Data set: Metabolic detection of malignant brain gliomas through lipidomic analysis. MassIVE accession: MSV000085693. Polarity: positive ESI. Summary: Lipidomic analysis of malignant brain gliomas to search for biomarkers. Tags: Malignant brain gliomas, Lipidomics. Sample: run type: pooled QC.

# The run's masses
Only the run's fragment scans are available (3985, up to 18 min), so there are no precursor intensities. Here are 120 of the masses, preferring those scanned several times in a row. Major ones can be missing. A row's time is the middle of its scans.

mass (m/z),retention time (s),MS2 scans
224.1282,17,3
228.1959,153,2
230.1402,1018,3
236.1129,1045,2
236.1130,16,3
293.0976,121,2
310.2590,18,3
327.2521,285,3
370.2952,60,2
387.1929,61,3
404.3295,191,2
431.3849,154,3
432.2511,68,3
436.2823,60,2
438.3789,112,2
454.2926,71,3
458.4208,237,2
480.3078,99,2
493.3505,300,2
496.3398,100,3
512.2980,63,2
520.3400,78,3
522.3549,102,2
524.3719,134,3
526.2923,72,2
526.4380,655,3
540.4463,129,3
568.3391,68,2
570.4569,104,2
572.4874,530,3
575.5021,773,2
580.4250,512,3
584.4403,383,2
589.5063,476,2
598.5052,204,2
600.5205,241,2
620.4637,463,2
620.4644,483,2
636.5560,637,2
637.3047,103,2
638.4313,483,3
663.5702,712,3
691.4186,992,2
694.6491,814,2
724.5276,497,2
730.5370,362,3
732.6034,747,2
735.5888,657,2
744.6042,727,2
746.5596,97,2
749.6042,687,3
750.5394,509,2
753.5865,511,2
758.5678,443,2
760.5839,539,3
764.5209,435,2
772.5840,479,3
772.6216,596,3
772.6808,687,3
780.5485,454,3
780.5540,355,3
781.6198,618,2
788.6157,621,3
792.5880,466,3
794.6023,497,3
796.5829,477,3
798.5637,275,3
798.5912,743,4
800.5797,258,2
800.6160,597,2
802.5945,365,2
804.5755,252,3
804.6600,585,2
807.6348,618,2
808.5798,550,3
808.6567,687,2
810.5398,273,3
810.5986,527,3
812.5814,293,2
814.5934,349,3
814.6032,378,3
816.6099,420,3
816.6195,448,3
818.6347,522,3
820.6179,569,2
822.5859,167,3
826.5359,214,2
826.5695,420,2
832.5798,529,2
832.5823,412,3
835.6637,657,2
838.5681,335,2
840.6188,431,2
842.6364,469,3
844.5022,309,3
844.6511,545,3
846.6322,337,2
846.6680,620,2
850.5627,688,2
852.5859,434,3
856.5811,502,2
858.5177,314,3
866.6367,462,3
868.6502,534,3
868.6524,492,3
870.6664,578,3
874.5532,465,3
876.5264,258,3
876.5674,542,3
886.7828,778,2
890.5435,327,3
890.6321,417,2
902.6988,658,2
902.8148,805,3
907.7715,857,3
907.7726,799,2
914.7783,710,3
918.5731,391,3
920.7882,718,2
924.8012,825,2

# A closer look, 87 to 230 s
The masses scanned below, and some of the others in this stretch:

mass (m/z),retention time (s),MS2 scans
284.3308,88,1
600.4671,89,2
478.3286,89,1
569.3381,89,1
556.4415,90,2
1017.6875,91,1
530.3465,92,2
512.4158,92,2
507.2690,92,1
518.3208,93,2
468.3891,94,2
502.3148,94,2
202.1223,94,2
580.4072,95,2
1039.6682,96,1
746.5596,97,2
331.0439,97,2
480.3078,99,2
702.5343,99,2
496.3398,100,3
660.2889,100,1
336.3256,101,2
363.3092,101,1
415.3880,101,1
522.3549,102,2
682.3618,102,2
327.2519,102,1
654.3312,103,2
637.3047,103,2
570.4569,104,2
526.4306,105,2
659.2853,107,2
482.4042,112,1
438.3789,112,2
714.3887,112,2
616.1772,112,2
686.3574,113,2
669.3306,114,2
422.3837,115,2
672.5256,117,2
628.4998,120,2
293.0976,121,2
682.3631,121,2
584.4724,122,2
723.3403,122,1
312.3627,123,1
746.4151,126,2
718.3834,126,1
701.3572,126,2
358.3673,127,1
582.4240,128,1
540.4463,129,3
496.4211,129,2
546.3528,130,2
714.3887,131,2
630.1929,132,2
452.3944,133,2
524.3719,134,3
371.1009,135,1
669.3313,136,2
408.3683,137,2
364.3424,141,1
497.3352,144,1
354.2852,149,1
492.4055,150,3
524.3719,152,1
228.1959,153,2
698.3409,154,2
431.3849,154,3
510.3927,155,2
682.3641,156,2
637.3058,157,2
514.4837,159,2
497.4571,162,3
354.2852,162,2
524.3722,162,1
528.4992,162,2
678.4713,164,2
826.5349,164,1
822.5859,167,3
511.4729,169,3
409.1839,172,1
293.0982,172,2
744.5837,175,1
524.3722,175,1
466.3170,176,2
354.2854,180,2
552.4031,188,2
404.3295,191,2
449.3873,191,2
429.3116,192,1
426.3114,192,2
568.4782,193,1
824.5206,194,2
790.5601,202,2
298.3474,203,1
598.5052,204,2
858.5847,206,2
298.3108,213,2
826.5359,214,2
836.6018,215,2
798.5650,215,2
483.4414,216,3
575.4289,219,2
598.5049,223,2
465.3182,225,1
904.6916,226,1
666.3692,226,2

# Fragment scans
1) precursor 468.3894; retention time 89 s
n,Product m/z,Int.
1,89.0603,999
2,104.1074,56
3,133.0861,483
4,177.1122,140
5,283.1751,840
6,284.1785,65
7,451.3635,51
C24H54NO7+; most likely C24H50O7 as [M+NH4]+. No structure assigned. (p = 0.84).
Possible structures for C24H50O7 [M+NH4]+ (probability):
  Hexaethylene glycol monododecyl ether, CCCCCCCCCCCCOCCOCCOCCOCCOCCOCCO, p=0.38
  CCCCCCCCCCC(C)OCCOCCOCCOCCOCCOCCO (in silico), p=0.05
  other, p=0.57
Fragment ions:
  451.3635 C24H51O7+ (loss of NH3)
  283.1751 C12H27O7+

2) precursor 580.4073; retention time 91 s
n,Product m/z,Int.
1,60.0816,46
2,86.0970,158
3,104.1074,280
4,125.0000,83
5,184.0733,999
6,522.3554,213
Best ion formula, uncertain: C28H59N3O7P+. (p = 0.74). Likely class: Glycerophospholipids.
Fragment ions:
  522.3554 C26H53NO7P+ (loss of C2H6N2)
  125.0000 C2H6O4P+
  104.1074 C5H14NO+
  86.0970 C5H12N+
  60.0816 C3H10N+

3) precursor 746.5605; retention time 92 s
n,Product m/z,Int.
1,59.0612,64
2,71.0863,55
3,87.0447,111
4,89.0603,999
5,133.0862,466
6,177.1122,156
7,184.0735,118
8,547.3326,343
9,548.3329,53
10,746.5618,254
Best ion formula, uncertain: C37H80NO13+. (p = 0.66). Likely class: Organooxygen compounds.
Possible structures for C37H76O13 [M+NH4]+ (probability):
  CCCCCCCCCCCCCOCCOCCOCCOCCOCCOCCOCCOCCOCCOCCOCCOCCO, p=0.16
  CCCCCCCCCCCC(C)OCCOCCOCCOCCOCCOCCOCCOCCOCCOCCOCCOCCO (in silico), p=0.06
  other, p=0.78
Fragment ions:
  746.5618 precursor
  548.3329 C23H50NO13+
  547.3326 C24H51O13+
  177.1122 C8H17O4+
  133.0862 C6H13O3+
  89.0603 C4H9O2+
  87.0447 C4H7O2+
  71.0863 C5H11+

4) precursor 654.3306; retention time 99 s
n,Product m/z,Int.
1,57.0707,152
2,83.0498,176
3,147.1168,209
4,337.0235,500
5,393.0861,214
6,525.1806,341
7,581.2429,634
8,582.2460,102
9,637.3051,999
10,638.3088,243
Tentatively CC(C)(C)c1ccc(OP2(=O)OCC3(CO2)COP(=O)(Oc2ccc(C(C)(C)C)cc2C(C)(C)C)OC3)c(C(C)(C)C)c1 (C33H50O8P2, [M+NH4]+). (p = 0.64).
Possible structures for C33H50O8P2 [M+NH4]+ (probability):
  CC(C)(C)c1ccc(OP2(=O)OCC3(CO2)COP(=O)(Oc2ccc(C(C)(C)C)cc2C(C)(C)C)OC3)c(C(C)(C)C)c1, p=0.64
  other, p=0.36
Fragment ions:
  637.3051 C33H51O8P2+ (loss of NH3)
  581.2429 C29H43O8P2+ (loss of C4H11N)
  525.1806 C25H35O8P2+
  393.0861 C15H23O8P2+
  147.1168 C11H15+
  83.0498 C5H7O+
  57.0707 C4H9+

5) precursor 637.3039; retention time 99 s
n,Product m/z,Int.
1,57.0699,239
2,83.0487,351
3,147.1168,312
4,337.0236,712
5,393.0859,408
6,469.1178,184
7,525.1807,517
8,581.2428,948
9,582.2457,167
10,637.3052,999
Best ion formula, uncertain: C33H51O8P2+. (p = 0.77).
Fragment ions:
  637.3052 precursor
  581.2428 C29H43O8P2+ (loss of C4H8)
  525.1807 C25H35O8P2+
  469.1178 C21H27O8P2+
  393.0859 C15H23O8P2+
  147.1168 C11H15+
  83.0487 C5H7O+
  57.0699 C4H9+

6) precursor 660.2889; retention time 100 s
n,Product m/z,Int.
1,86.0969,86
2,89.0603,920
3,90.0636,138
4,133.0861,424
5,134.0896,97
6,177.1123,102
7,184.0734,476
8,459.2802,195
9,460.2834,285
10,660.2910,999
Low-mass fragments fit 89.0603 C4H9O2+, 86.0969 C5H12N+. Often a marker: 89.0603 (polyethylene glycol unit); isomers are possible. Formula: undetermined. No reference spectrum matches.

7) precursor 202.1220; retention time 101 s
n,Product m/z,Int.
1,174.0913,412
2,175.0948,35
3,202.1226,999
Tentatively 6-ethoxy-2,4-dimethylquinoline, CCOc1ccc2nc(C)cc(C)c2c1 (C13H15NO, [M+H]+). (p = 0.67).
Possible structures for C13H15NO [M+H]+ (probability):
  6-ethoxy-2,4-dimethylquinoline, CCOc1ccc2nc(C)cc(C)c2c1, p=0.67
  other, p=0.33
Fragment ions:
  202.1226 precursor
  174.0913 C11H12NO+ (loss of C2H4)

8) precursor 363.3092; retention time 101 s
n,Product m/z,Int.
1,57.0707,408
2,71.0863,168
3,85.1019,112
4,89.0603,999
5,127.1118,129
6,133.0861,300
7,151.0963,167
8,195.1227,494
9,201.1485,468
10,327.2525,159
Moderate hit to 3,6,9,12-Tetraoxatetracosan-1-ol, CCCCCCCCCCCCOCCOCCOCCOCCO; C20H42O5 as [M+H]+. The formula is firmer than the structure. Chain, branch and double-bond positions are not determined.
Fragment ions:
  195.1227 C8H19O5+
  151.0963 C6H15O4+
  85.1019 C6H13+
  71.0863 C5H11+
  57.0707 C4H9+

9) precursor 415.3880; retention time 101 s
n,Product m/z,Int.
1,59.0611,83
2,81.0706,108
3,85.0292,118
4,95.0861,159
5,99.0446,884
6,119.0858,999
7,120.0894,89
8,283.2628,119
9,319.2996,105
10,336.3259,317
Low-mass fragments fit 119.0858 C9H11+, 95.0861 C7H11+, 85.0292 C4H5O2+, 81.0706 C6H9+, 59.0611 C2H7N2+. Tentative formulas, best first: C24H51N2O3+, score 0.47. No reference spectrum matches.

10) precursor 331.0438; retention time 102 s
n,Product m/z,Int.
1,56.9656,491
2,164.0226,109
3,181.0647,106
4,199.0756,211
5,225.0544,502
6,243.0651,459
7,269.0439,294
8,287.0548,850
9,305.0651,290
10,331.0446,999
Neutral losses: CO2 to 287.0548. Formula: undetermined. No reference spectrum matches.

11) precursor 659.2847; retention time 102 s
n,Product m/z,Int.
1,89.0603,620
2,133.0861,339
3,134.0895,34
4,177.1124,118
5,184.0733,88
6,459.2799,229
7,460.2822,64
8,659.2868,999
Tentatively CC(C)(C)c1ccc(OP2(=O)OCC3(CO2)COP(=O)(Oc2ccc(C(C)(C)C)cc2C(C)(C)C)OC3)c(C(C)(C)C)c1 (C33H50O8P2, [M+Na]+). This ion alone may not settle the call. (p = 0.60)

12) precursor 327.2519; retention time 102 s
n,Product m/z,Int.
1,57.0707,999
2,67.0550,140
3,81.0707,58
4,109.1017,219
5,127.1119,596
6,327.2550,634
Best ion formula, uncertain: C19H35O4+.
Fragment ions:
  327.2550 precursor
  127.1119 C8H15O+
  109.1017 C8H13+
  81.0707 C6H9+
  67.0550 C5H7+
  57.0707 C4H9+

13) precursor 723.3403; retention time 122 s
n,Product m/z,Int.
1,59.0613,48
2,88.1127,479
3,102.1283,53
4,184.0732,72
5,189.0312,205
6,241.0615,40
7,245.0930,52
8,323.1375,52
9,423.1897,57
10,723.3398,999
Best ion formula, uncertain: C35H58NaO10P2+. This ion alone may not settle the call.

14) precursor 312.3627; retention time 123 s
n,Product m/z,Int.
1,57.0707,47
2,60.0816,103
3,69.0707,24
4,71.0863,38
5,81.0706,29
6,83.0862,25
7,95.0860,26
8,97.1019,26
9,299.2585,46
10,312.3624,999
Best ion formula, uncertain: C21H46N+. (p = 0.77).
Possible structures for C21H46N [M]+ (probability):
  trimethyl(octadecyl)azanium, CCCCCCCCCCCCCCCCCC[N+](C)(C)C, p=0.18
  other, p=0.82
Fragment ions:
  312.3624 precursor
  97.1019 C7H13+
  83.0862 C6H11+
  71.0863 C5H11+
  69.0707 C5H9+
  60.0816 C3H10N+
  57.0707 C4H9+

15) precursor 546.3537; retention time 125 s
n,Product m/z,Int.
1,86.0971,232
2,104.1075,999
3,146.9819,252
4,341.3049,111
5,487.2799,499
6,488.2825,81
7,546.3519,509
C26H54NNaO7P+; most likely C26H54NO7P as [M+Na]+. No structure assigned. (p = 0.99). Likely class: Glycerophospholipids.
Fragment ions:
  546.3519 precursor
  487.2799 C23H45NaO7P+ (loss of C3H9N)
  341.3049 C21H41O3+
  146.9819 C2H5NaO4P+
  104.1075 C5H14NO+
  86.0971 C5H12N+

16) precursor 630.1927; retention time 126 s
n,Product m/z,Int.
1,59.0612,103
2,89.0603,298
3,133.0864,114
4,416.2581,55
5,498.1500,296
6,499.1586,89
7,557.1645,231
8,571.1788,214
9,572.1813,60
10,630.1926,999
Neutral losses: C5H8O4 to 498.1500. Low-mass fragments fit 89.0603 C4H9O2+, 59.0612 C2H7N2+. Often a marker: 89.0603 (polyethylene glycol unit); isomers are possible. Formula: undetermined. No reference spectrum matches.

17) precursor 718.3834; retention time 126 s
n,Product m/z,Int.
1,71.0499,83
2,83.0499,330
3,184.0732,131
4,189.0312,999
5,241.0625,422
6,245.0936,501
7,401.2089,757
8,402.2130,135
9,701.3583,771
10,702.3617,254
C35H62NO10P2+; most likely C35H58O10P2 as [M+NH4]+. No structure assigned. (p = 0.75).
Possible structures for C35H58O10P2 [M+NH4]+ (probability):
  COP(=O)(OCC(CO)(CO)COP(=O)(OC)Oc1ccc(C(C)(C)C)cc1C(C)(C)C)Oc1ccc(C(C)(C)C)cc1C(C)(C)C (in silico), p=0.13
  other, p=0.87
Fragment ions:
  701.3583 C35H59O10P2+ (loss of NH3)
  401.2089 C20H34O6P+
  245.0936 C11H18O4P+
  241.0625 C11H14O4P+
  189.0312 C7H10O4P+
  184.0732 C5H15NO4P+
  83.0499 C5H7O+
  71.0499 C4H7O+

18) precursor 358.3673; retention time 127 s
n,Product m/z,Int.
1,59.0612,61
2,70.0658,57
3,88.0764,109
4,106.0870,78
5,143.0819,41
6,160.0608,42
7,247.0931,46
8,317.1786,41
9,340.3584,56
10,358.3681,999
C22H48NO2+; most likely C22H47NO2 as [M+H]+. No structure assigned. (p = 0.72).
Possible structures for C22H47NO2 [M+H]+ (probability):
  Stearyldiethanolamine, CCCCCCCCCCCCCCCCCCN(CCO)CCO, p=0.14
  other, p=0.86
Fragment ions:
  358.3681 precursor
  340.3584 C22H46NO+ (loss of H2O)
  106.0870 C4H12NO2+
  88.0764 C4H10NO+
  70.0658 C4H8N+

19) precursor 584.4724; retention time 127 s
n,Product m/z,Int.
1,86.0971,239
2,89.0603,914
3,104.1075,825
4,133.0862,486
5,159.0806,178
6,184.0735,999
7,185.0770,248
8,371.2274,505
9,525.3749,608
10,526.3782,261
Low-mass fragments fit 104.1075 C5H14NO+, 89.0603 C4H9O2+, 86.0971 C5H12N+. Often a marker: 104.1075 (choline), 89.0603 (polyethylene glycol unit); isomers are possible. Formula: undetermined. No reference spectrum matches.

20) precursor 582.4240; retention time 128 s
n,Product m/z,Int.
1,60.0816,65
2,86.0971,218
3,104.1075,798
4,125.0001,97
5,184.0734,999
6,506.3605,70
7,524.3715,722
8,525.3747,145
Low-mass fragments fit 104.1075 C5H14NO+, 86.0971 C5H12N+, 60.0816 C3H10N+. Often a marker: 104.1075 (choline); isomers are possible. Formula: undetermined. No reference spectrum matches.

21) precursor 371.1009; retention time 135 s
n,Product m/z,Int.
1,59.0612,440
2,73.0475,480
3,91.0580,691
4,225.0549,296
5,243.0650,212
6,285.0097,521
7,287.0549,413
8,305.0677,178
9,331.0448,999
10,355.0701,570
Low-mass fragments fit 59.0612 C2H7N2+. Formula: undetermined. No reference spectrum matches.

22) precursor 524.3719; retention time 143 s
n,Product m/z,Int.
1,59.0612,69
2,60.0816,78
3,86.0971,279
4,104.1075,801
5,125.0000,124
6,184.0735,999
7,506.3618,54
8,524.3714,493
This mass peaks at the same time as that of scan 15, and together they fit one molecule, C26H54NO7P, as [M+Na]+ there and [M+H]+ here. Fragments are those of a lysophosphatidylcholine. Mass fits LPC 18:0, C26H54NO7P, as [M+H]+.
Fragment ions:
  524.3714 precursor
  506.3618 C26H53NO6P+ (loss of H2O)
  184.0735 C5H15NO4P+
  125.0000 C2H6O4P+
  104.1075 C5H14NO+
  86.0971 C5H12N+
  60.0816 C3H10N+

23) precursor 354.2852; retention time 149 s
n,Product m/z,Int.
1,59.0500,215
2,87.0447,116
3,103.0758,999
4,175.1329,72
C17H40NO6+; most likely C17H36O6 as [M+NH4]+. No structure assigned. (p = 0.95). Likely class: Organooxygen compounds.
Possible structures for C17H36O6 [M+NH4]+ (probability):
  CCCCOCCOCCOCOCCOCCOCCCC, p=0.42
  other, p=0.58
Fragment ions:
  175.1329 C9H19O3+
  103.0758 C5H11O2+
  87.0447 C4H7O2+
  59.0500 C3H7O+

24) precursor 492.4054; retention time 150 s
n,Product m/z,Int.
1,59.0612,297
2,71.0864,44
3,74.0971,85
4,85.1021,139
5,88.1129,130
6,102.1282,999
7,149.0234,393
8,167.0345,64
Composition C30H54NO4+; not identified further. (p = 0.97).
Fragment ions:
  167.0345 C8H7O4+
  149.0234 C8H5O3+
  85.1021 C6H13+
  71.0864 C5H11+

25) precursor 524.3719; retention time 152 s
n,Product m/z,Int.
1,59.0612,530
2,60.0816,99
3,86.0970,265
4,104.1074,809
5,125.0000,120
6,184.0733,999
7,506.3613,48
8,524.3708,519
LPC 18:0, C26H54NO7P, [M+H]+; lysophosphatidylcholine by its class-specific fragments.
Fragment ions:
  524.3708 precursor
  506.3613 C26H53NO6P+ (loss of H2O)
  184.0733 C5H15NO4P+
  125.0000 C2H6O4P+
  104.1074 C5H14NO+
  86.0970 C5H12N+
  60.0816 C3H10N+

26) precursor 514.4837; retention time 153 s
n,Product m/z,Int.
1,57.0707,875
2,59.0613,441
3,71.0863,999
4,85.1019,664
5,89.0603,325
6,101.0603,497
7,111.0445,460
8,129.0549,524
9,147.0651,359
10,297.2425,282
C31H64NO4+; most likely C31H60O4 as [M+NH4]+. No structure assigned. (p = 0.98). Likely class: Fatty Acyls.
Possible structures for C31H60O4 [M+NH4]+ (probability):
  1-O-dodecyl 6-O-tridecyl hexanedioate, CCCCCCCCCCCCCOC(=O)CCCCC(=O)OCCCCCCCCCCCC, p=0.11
  CC(C)CCCCCCCCCCOC(=O)CCCCC(=O)OCCCCCCCCCC(C)C (in silico), p=0.04
  other, p=0.85
Fragment ions:
  147.0651 C6H11O4+
  129.0549 C6H9O3+
  111.0445 C6H7O2+
  101.0603 C5H9O2+
  85.1019 C6H13+
  71.0863 C5H11+
  57.0707 C4H9+

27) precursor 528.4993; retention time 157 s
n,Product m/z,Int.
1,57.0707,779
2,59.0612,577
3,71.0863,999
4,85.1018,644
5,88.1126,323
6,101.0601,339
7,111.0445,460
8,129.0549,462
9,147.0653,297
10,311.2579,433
Composition C32H66NO4+; not identified further. (p = 0.95). Likely class: Fatty Acyls.
Fragment ions:
  147.0653 C6H11O4+
  129.0549 C6H9O3+
  111.0445 C6H7O2+
  101.0601 C5H9O2+
  85.1018 C6H13+
  71.0863 C5H11+
  57.0707 C4H9+

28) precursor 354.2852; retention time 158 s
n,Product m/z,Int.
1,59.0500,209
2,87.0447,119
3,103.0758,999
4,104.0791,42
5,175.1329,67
C17H40NO6+; most likely C17H36O6 as [M+NH4]+. No structure assigned. (p = 0.95). Likely class: Organooxygen compounds.
Possible structures for C17H36O6 [M+NH4]+ (probability):
  CCCCOCCOCCOCOCCOCCOCCCC, p=0.42
  other, p=0.58
Fragment ions:
  175.1329 C9H19O3+
  103.0758 C5H11O2+
  87.0447 C4H7O2+
  59.0500 C3H7O+

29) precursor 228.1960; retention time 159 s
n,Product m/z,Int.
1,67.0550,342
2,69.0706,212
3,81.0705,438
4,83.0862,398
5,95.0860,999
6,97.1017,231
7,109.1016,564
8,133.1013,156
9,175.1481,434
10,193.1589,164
Composition C13H26NO2+; not identified further. (p = 1.00). Likely class: Fatty Acyls.
Fragment ions:
  193.1589 C13H21O+ (loss of H2O + NH3)
  175.1481 C13H19+ (loss of 2 H2O + NH3)
  133.1013 C10H13+
  109.1016 C8H13+
  97.1017 C7H13+
  95.0860 C7H11+
  83.0862 C6H11+
  81.0705 C6H9+
  69.0706 C5H9+
  67.0550 C5H7+

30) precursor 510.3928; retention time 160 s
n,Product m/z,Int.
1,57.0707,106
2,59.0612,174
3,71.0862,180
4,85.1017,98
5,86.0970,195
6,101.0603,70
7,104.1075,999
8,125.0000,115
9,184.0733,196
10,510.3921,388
Level 3: C26H56NO6P | [M+H]+ | LPC O-18:0 or isomer. The spectrum gives chain length, not branching or attachment site.
Fragment ions:
  510.3921 precursor
  184.0733 C5H15NO4P+
  125.0000 C2H6O4P+
  104.1075 C5H14NO+
  86.0970 C5H12N+
  85.1017 C6H13+
  71.0862 C5H11+
  57.0707 C4H9+

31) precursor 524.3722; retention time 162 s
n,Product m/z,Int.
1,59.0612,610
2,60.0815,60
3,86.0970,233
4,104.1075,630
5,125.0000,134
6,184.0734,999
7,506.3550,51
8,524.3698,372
LPC 18:0, C26H54NO7P, [M+H]+; lysophosphatidylcholine by its class-specific fragments.
Fragment ions:
  524.3698 precursor
  184.0734 C5H15NO4P+
  125.0000 C2H6O4P+
  104.1075 C5H14NO+
  86.0970 C5H12N+
  60.0815 C3H10N+

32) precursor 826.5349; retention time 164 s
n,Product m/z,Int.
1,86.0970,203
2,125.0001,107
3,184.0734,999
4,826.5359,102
[M+H]+ of PC 40:10, C48H76NO8P (rule-based lipid annotation).
Fragment ions:
  826.5359 precursor
  184.0734 C5H15NO4P+
  125.0001 C2H6O4P+
  86.0970 C5H12N+

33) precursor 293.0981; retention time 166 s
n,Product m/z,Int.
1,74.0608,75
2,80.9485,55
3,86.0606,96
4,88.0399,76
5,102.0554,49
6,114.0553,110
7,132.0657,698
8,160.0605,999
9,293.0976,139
C10H16N2O8, seen as [M+H]+. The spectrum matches EDTA, O=C(O)CN(CCN(CC(=O)O)CC(=O)O)CC(=O)O (MSI level 2).
Fragment ions:
  293.0976 precursor
  160.0605 C6H10NO4+
  132.0657 C5H10NO3+
  114.0553 C5H8NO2+
  102.0554 C4H8NO2+
  88.0399 C3H6NO2+
  86.0606 C4H8NO+
  74.0608 C3H8NO+

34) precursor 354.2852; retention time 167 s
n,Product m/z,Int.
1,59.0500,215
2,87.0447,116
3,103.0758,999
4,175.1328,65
C17H40NO6+; most likely C17H36O6 as [M+NH4]+. No structure assigned. (p = 0.95). Likely class: Organooxygen compounds.
Possible structures for C17H36O6 [M+NH4]+ (probability):
  CCCCOCCOCCOCOCCOCCOCCCC, p=0.42
  other, p=0.58
Fragment ions:
  175.1328 C9H19O3+
  103.0758 C5H11O2+
  87.0447 C4H7O2+
  59.0500 C3H7O+

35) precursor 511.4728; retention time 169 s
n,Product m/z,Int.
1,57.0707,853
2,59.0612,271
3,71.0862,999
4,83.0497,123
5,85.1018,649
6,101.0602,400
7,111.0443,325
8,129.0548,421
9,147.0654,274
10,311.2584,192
Composition C32H63O4+; not identified further. (p = 0.99). Likely class: Fatty Acyls.
Fragment ions:
  311.2584 C19H35O3+
  147.0654 C6H11O4+
  129.0548 C6H9O3+
  111.0443 C6H7O2+
  101.0602 C5H9O2+
  85.1018 C6H13+
  83.0497 C5H7O+
  71.0862 C5H11+
  57.0707 C4H9+

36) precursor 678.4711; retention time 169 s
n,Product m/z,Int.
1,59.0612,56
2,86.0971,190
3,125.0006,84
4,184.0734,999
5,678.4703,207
Composition C35H69NO9P+; not identified further. (p = 0.98). Likely class: Glycerophospholipids.
Fragment ions:
  678.4703 precursor
  184.0734 C5H15NO4P+
  125.0006 C2H6O4P+
  86.0971 C5H12N+

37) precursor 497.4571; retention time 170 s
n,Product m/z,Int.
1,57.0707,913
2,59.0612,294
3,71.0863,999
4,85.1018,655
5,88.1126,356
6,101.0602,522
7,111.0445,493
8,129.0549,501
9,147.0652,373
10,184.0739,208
Composition C31H61O4+; not identified further. (p = 0.99). Likely class: Fatty Acyls.
Fragment ions:
  147.0652 C6H11O4+
  129.0549 C6H9O3+
  111.0445 C6H7O2+
  101.0602 C5H9O2+
  85.1018 C6H13+
  71.0863 C5H11+
  57.0707 C4H9+

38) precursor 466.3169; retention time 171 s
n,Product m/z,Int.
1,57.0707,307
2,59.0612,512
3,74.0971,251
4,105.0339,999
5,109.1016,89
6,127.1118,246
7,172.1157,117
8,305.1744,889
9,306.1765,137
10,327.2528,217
Composition C26H44NO6+; not identified further. (p = 1.00). Likely class: Benzene and substituted derivatives.
Fragment ions:
  327.2528 C19H35O4+
  305.1744 C18H25O4+
  127.1118 C8H15O+
  109.1016 C8H13+
  105.0339 C7H5O+
  57.0707 C4H9+

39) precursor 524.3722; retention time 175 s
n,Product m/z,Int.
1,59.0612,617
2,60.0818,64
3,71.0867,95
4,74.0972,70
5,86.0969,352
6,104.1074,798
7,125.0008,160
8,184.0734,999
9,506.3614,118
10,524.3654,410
lysophosphatidylcholine; LPC 18:0; C26H54NO7P; [M+H]+. Branching and the place of the chain on the backbone are not determined.
Fragment ions:
  506.3614 C26H53NO6P+ (loss of H2O)
  184.0734 C5H15NO4P+
  125.0008 C2H6O4P+
  104.1074 C5H14NO+
  86.0969 C5H12N+
  74.0972 C4H12N+
  71.0867 C5H11+
  60.0818 C3H10N+

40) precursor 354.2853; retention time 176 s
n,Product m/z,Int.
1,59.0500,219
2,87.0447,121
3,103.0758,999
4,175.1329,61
C17H40NO6+; most likely C17H36O6 as [M+NH4]+. No structure assigned. (p = 0.95).
Possible structures for C17H36O6 [M+NH4]+ (probability):
  CCCCOCCOCCOCOCCOCCOCCCC, p=0.42
  other, p=0.58
Fragment ions:
  175.1329 C9H19O3+
  103.0758 C5H11O2+
  87.0447 C4H7O2+
  59.0500 C3H7O+

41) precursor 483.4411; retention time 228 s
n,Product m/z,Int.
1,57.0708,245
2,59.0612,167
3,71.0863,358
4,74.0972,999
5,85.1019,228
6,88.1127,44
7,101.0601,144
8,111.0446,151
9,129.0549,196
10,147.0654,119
Best ion formula, uncertain: C30H59O4+. (p = 0.66).
Possible structures for C30H58O4 [M+H]+ (probability):
  bis(10-methylundecyl) hexanedioate, CC(C)CCCCCCCCCOC(=O)CCCCC(=O)OCCCCCCCCCC(C)C, p=0.08
  didodecyl hexanedioate, CCCCCCCCCCCCOC(=O)CCCCC(=O)OCCCCCCCCCCCC, p=0.07
  other, p=0.85
Fragment ions:
  147.0654 C6H11O4+
  129.0549 C6H9O3+
  111.0446 C6H7O2+
  101.0601 C5H9O2+
  85.1019 C6H13+
  71.0863 C5H11+
  57.0708 C4H9+

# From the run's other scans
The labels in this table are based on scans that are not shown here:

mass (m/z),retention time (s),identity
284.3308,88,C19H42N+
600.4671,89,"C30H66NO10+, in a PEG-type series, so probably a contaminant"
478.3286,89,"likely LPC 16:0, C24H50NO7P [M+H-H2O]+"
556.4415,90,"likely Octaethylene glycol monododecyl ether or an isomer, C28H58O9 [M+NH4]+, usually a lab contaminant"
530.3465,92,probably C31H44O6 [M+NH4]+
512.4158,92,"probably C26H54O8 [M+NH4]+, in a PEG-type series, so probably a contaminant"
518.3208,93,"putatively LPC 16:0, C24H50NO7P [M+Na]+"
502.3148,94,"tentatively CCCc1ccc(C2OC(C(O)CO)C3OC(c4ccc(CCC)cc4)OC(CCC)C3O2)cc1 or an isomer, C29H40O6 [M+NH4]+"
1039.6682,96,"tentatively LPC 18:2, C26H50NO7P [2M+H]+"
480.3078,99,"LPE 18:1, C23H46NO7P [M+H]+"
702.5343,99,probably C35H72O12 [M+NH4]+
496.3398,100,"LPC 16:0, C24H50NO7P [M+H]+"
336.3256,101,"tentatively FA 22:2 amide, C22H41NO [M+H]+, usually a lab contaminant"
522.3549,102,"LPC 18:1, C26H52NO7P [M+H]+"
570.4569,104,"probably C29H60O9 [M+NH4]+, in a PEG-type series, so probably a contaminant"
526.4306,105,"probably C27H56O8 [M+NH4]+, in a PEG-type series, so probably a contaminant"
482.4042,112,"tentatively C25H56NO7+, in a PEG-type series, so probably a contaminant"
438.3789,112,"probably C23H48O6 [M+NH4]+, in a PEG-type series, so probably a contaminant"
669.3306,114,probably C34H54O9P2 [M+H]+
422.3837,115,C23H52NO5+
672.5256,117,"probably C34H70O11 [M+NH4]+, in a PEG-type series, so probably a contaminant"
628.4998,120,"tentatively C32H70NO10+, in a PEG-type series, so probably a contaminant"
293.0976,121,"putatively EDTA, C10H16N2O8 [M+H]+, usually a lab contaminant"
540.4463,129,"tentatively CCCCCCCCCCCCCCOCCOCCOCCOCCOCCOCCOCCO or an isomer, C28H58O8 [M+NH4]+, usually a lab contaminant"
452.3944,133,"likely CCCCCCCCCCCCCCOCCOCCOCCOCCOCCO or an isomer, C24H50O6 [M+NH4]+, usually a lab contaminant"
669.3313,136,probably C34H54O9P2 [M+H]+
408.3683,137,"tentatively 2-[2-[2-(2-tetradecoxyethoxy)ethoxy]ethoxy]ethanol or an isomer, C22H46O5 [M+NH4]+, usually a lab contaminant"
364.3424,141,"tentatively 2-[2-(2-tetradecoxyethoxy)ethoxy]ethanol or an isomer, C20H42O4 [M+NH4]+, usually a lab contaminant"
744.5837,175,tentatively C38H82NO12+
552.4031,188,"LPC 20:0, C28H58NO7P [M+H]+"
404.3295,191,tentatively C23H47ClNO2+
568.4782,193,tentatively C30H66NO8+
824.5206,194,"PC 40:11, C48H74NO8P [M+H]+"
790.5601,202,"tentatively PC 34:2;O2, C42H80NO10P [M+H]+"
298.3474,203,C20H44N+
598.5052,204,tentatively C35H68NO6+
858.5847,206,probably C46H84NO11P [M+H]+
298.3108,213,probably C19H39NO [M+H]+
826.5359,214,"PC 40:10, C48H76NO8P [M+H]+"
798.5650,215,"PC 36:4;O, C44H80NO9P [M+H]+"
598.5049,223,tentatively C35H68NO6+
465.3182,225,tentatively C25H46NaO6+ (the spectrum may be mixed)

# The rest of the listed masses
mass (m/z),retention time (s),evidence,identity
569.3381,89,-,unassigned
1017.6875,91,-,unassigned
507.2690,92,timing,probably [M+Na]+ of the molecule that gives 502.3148 (C29H40O6)
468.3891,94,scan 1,"probably C24H50O7 [M+NH4]+, in a PEG-type series, so probably a contaminant"
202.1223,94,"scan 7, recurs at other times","tentatively 6-ethoxy-2,4-dimethylquinoline, C13H15NO [M+H]+ (perhaps background, or a peak's tail)"
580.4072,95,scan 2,tentatively C28H59N3O7P+
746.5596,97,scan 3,tentatively C37H80NO13+
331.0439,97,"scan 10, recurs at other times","unassigned (perhaps background, or a peak's tail)"
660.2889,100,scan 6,unassigned
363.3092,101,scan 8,"tentatively 3,6,9,12-Tetraoxatetracosan-1-ol or an isomer, C20H42O5 [M+H]+, usually a lab contaminant"
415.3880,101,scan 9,unassigned
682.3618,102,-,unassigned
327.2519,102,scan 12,tentatively C19H35O4+
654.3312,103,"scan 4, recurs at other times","tentatively CC(C)(C)c1ccc(OP2(=O)OCC3(CO2)COP(=O)(Oc2ccc(C(C)(C)C)cc2C(C)(C)C)OC3)c(C(C)(C)C)c1, C33H50O8P2 [M+NH4]+, usually a lab contaminant (perhaps background, or a peak's tail)"
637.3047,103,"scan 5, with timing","probably [M+H]+ of the molecule that gives 659.2853 (C33H50O8P2), usually a lab contaminant"
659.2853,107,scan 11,"tentatively CC(C)(C)c1ccc(OP2(=O)OCC3(CO2)COP(=O)(Oc2ccc(C(C)(C)C)cc2C(C)(C)C)OC3)c(C(C)(C)C)c1, C33H50O8P2 [M+Na]+, usually a lab contaminant"
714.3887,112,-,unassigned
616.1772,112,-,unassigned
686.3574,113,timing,probably [M+NH4]+ of the molecule that gives 669.3306 (C34H54O9P2)
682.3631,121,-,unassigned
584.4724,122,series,"likely a PEG-type polymer or detergent, in a series 44.026 Da apart in neutral mass"
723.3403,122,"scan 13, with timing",probably [M+Na]+ of the molecule that gives 718.3834 (C35H58O10P2)
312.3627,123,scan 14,tentatively C21H46N+
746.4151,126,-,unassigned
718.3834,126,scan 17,probably C35H58O10P2 [M+NH4]+
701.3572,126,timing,probably [M+H]+ of the molecule that gives 718.3834 (C35H58O10P2)
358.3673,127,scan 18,probably C22H47NO2 [M+H]+
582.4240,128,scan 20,unassigned
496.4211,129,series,"likely a PEG-type polymer or detergent, in a series 44.026 Da apart in neutral mass"
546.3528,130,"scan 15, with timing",probably [M+Na]+ of the molecule that gives 524.3719 (LPC 18:0)
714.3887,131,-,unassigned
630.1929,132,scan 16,unassigned
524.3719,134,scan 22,"LPC 18:0, C26H54NO7P [M+H]+"
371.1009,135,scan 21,unassigned
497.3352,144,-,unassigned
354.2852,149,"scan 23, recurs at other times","probably C17H36O6 [M+NH4]+ (perhaps background, or a peak's tail)"
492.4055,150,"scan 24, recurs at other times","C30H54NO4+ (perhaps background, or a peak's tail)"
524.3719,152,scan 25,"LPC 18:0, C26H54NO7P [M+H]+"
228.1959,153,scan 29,C13H26NO2+
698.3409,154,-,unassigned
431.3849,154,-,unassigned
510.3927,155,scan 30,"tentatively LPC O-18:0 or an isomer, C26H56NO6P [M+H]+"
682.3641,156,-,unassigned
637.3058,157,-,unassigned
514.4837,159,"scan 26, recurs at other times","probably C31H60O4 [M+NH4]+ (perhaps background, or a peak's tail)"
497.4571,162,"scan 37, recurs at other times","C31H61O4+ (perhaps background, or a peak's tail)"
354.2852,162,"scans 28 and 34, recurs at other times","probably C17H36O6 [M+NH4]+ (perhaps background, or a peak's tail)"
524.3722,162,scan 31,"LPC 18:0, C26H54NO7P [M+H]+"
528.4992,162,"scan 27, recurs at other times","C32H66NO4+ (perhaps background, or a peak's tail)"
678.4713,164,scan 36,C35H69NO9P+
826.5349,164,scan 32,"PC 40:10, C48H76NO8P [M+H]+"
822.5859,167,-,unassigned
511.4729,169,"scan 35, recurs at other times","C32H63O4+ (perhaps background, or a peak's tail)"
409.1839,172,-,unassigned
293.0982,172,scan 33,"putatively EDTA, C10H16N2O8 [M+H]+, usually a lab contaminant"
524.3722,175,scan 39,"LPC 18:0, C26H54NO7P [M+H]+"
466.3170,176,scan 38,C26H44NO6+
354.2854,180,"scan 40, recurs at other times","probably C17H36O6 [M+NH4]+ (perhaps background, or a peak's tail)"
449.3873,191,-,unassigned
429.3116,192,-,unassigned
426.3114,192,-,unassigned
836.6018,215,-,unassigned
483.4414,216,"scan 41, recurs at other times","tentatively C30H59O4+ (perhaps background, or a peak's tail)"
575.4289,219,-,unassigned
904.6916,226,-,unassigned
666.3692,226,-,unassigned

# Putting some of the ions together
- At 94 s, 2 masses probably come from one molecule, tentatively CCCc1ccc(C2OC(C(O)CO)C3OC(c4ccc(CCC)cc4)OC(CCC)C3O2)cc1 or an isomer (C29H40O6): 502.3148 [M+NH4]+ and 507.2690 [M+Na]+.
- At 107 s, 2 masses probably come from one molecule, tentatively CC(C)(C)c1ccc(OP2(=O)OCC3(CO2)COP(=O)(Oc2ccc(C(C)(C)C)cc2C(C)(C)C)OC3)c(C(C)(C)C)c1 (C33H50O8P2), usually a lab contaminant: 659.2853 [M+Na]+ and 637.3047 [M+H]+.
- At 114 s, 2 masses probably come from one molecule, C34H54O9P2: 669.3306 [M+H]+ and 686.3574 [M+NH4]+.
- At 126 s, 3 masses probably come from one molecule, C35H58O10P2: 718.3834 [M+NH4]+, 701.3572 [M+H]+ and 723.3403 [M+Na]+.
- At 134 s, 2 masses probably come from one molecule, LPC 18:0 (C26H54NO7P): 524.3719 [M+H]+ and 546.3528 [M+Na]+.